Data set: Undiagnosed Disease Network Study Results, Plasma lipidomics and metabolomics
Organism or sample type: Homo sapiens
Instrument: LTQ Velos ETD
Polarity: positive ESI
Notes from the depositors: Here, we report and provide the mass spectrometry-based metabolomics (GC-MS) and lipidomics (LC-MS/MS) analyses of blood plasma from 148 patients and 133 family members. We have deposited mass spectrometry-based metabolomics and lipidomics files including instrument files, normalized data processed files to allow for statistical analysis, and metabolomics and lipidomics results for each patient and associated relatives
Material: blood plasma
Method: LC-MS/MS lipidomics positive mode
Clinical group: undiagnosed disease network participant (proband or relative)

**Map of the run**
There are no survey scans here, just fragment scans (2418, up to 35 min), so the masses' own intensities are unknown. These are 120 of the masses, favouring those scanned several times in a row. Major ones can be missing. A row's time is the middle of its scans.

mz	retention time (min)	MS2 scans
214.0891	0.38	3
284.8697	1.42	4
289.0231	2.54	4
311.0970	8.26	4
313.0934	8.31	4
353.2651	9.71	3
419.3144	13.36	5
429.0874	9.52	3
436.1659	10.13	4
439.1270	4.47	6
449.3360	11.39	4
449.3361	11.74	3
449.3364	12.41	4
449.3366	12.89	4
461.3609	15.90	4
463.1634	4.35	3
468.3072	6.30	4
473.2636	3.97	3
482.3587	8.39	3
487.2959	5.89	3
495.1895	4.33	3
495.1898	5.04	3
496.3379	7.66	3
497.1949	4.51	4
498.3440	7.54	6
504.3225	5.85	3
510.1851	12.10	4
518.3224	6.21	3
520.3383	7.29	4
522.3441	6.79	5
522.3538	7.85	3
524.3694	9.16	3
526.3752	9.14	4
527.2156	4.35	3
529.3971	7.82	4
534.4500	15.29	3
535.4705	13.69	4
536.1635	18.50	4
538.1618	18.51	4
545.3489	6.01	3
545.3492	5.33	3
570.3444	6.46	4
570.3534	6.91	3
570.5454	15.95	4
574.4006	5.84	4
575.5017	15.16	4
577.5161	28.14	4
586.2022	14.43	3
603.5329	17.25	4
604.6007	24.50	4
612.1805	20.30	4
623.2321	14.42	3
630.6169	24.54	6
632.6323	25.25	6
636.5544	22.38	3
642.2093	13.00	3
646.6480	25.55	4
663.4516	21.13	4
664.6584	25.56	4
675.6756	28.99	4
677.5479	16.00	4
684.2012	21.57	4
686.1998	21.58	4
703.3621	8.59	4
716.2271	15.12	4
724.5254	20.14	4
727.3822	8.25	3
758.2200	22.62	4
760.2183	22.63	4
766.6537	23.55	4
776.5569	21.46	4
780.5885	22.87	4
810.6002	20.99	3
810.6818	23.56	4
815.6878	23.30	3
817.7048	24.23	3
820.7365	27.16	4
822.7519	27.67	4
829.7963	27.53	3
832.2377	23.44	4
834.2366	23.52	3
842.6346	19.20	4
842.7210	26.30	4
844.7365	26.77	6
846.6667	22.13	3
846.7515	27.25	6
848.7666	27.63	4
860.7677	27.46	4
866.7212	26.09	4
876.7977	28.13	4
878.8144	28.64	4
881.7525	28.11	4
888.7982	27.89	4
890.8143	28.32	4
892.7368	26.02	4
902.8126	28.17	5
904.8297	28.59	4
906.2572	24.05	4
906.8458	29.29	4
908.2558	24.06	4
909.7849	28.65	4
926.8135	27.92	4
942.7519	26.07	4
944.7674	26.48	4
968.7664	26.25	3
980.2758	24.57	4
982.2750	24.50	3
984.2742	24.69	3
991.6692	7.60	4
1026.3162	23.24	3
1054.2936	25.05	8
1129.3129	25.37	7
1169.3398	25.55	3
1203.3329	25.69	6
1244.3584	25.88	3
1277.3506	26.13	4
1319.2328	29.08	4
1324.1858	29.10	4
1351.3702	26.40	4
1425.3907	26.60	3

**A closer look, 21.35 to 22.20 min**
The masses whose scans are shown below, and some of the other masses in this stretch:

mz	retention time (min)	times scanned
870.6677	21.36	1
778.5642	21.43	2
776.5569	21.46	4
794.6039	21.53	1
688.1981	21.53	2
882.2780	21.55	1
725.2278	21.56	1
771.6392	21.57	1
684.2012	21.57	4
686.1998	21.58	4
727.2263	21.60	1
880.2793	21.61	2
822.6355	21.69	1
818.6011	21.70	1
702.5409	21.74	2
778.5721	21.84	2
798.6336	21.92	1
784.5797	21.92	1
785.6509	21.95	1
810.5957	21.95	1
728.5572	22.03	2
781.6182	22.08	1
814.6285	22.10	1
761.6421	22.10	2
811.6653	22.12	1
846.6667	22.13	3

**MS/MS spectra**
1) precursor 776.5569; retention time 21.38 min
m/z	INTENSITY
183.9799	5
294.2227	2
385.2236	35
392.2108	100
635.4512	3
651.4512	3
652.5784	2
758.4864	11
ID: Likely the lipid PE 40:5 (C45H80NO8P, [M+H-H2O]+). Estimated probability 0.72.
Assigned peaks:
392.2108: C22H33O4P+•
385.2236: C23H31NO4+•

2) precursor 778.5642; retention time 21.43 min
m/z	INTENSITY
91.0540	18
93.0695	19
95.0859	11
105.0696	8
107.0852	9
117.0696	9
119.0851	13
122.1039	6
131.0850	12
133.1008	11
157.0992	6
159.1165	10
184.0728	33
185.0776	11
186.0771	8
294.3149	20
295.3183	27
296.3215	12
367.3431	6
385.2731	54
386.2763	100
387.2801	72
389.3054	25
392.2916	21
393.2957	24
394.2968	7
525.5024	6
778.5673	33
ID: Fragments with one fitting formula: 159.1165 C12H15+, 133.1008 C10H13+, 131.0850 C10H11+, 119.0851 C9H11+, 117.0696 C9H9+, 107.0852 C8H11+, 105.0696 C8H9+, 95.0859 C7H11+, 93.0695 C7H9+, 91.0540 C7H7+. Often a marker: 91.0540 (benzyl or tropylium); isomers are possible.

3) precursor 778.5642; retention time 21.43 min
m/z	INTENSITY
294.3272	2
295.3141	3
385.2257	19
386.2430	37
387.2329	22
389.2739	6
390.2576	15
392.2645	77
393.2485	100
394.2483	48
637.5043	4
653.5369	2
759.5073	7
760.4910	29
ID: Best ion formula, uncertain: C45H79NO7P+. The selected precursor is its M+2 isotope peak.

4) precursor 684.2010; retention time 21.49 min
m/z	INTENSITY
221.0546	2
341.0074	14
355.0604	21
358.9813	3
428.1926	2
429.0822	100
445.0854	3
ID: Reads as siloxane background ion. This scan alone may not settle the call. Estimated probability 0.93.

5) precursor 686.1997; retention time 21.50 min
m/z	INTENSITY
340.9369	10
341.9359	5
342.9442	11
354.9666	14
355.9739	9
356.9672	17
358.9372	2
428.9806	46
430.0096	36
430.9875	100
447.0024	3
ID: Reads as siloxane background ion. This scan alone may not settle the call. Estimated probability 0.93.

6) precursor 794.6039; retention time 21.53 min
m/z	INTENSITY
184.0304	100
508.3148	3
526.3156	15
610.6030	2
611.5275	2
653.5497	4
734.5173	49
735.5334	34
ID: Best ion formula, uncertain: C46H85NO7P+. Estimated probability 0.68. Class: Glycerophospholipids.
Assigned peaks:
735.5334: C43H76O7P+ (C3H9N lost)

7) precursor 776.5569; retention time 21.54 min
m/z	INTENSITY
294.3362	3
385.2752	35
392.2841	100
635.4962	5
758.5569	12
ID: Best ion formula, uncertain: C45H79NO7P+. Estimated probability 0.85. Class: Glycerophospholipids.
Assigned peaks:
385.2752: C28H35N+•

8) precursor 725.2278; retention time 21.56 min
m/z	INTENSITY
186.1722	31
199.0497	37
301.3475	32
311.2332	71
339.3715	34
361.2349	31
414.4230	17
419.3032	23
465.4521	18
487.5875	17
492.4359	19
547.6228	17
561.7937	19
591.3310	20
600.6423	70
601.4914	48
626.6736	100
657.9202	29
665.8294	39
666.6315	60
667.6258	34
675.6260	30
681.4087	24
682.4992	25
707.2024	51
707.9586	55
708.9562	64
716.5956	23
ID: Best ion formula, uncertain: C33H41O18+. This scan alone may not settle the call. Much of the strong signal is not assigned to this ion.

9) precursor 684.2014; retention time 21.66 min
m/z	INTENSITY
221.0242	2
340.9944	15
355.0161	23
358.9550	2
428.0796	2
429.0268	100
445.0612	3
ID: Reads as siloxane background ion. This scan alone may not settle the call. Estimated probability 0.93.

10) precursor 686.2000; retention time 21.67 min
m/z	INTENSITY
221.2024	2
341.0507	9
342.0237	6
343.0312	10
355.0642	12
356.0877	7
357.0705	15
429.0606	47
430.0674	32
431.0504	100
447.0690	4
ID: Reads as siloxane background ion. This scan alone may not settle the call. Estimated probability 0.93.

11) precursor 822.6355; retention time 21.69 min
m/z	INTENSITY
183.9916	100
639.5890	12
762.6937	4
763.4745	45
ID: Best ion formula, uncertain: C48H89NO7P+. This scan alone may not settle the call. Estimated probability 0.73.
Assigned peaks:
183.9916: C7H5O4P+•

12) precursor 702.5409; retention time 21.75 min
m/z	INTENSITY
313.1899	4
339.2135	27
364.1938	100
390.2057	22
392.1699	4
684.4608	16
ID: Ion formula C39H77NO7P+; adduct and structure open. This scan alone may not settle the call.

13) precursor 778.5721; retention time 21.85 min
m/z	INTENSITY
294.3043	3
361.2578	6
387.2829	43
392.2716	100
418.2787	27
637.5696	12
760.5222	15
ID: Best ion formula, uncertain: C45H81NO7P+. This scan alone may not settle the call. Estimated probability 0.79.

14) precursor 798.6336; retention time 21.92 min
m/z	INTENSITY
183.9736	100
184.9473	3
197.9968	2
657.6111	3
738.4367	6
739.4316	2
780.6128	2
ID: Best ion formula, uncertain: C46H89NO7P+. This scan alone may not settle the call. Much of the strong signal is not assigned to this ion.

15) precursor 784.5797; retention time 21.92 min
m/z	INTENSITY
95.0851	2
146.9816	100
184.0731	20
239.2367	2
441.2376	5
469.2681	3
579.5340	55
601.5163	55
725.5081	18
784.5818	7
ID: Best ion formula, uncertain: C42H84NNaO8P+. Estimated probability 0.63. Class: Glycerophospholipids.
Assigned peaks:
784.5818: precursor
725.5081: C39H75NaO8P+ (C3H9N lost)
579.5340: C37H71O4+
441.2376: C21H39NaO6P+
146.9816: C2H5NaO4P+

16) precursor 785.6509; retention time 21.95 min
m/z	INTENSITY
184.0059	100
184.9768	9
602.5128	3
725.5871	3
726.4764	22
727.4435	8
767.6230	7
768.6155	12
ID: Best ion formula, uncertain: C45H90N2O6P+. This scan alone may not settle the call.

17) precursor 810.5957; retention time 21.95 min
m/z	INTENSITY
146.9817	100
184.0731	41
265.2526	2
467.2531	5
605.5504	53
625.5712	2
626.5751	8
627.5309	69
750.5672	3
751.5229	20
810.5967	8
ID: Ion formula C44H86NNaO8P+; adduct and structure open. This scan alone may not settle the call. Estimated probability 0.92.
Assigned peaks:
810.5967: precursor
751.5229: C41H77NaO8P+ (C3H9N lost)
627.5309: C39H72NaO4+ (C5H14NO4P lost)
605.5504: C39H73O4+
467.2531: C23H41NaO6P+
146.9817: C2H5NaO4P+

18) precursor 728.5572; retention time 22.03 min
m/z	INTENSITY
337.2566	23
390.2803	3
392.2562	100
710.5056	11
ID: Best ion formula, uncertain: C41H79NO7P+. Estimated probability 0.79. Class: Glycerophospholipids. This scan alone may not settle the call.
Assigned peaks:
392.2562: C19H39NO5P+

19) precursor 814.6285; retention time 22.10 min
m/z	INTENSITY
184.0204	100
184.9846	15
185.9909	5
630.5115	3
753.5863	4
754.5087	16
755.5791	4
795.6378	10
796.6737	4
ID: Best ion formula, uncertain: C46H89NO8P+. This scan alone may not settle the call.

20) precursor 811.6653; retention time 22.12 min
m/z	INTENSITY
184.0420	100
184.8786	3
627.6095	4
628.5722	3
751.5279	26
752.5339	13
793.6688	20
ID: Best ion formula, uncertain: C45H93N2NaO6P+. This scan alone may not settle the call.

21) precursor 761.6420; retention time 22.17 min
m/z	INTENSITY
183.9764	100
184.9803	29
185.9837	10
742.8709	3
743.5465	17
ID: Best ion formula, uncertain: C43H88N2O6P+. The selected precursor is its M+2 isotope peak.

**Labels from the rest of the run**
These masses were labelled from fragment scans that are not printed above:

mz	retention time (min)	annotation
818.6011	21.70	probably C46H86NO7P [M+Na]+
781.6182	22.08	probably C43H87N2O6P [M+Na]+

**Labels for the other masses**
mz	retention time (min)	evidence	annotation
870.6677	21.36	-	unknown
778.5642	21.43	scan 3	perhaps an isotope peak of C45H79NO7P+
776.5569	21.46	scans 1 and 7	likely PE 40:5, C45H80NO8P [M+H-H2O]+
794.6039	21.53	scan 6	tentatively C46H85NO7P+
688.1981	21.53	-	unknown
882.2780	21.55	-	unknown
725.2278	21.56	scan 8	tentatively C33H41O18+ (the spectrum may be mixed)
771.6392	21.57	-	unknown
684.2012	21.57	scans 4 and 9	probably a siloxane background ion
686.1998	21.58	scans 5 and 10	probably a siloxane background ion
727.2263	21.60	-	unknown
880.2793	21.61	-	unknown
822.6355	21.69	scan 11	tentatively C48H89NO7P+
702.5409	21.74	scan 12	probably C39H77NO7P+
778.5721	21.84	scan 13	tentatively C45H81NO7P+
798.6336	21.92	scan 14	tentatively C46H89NO7P+ (the spectrum may be mixed)
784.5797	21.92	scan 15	tentatively C42H84NNaO8P+
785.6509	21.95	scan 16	tentatively C45H90N2O6P+
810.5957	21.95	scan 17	probably C44H86NNaO8P+
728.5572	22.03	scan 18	tentatively C41H79NO7P+
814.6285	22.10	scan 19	tentatively C46H89NO8P+
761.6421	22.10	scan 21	perhaps an isotope peak of C43H88N2O6P+
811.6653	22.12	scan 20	tentatively C45H93N2NaO6P+
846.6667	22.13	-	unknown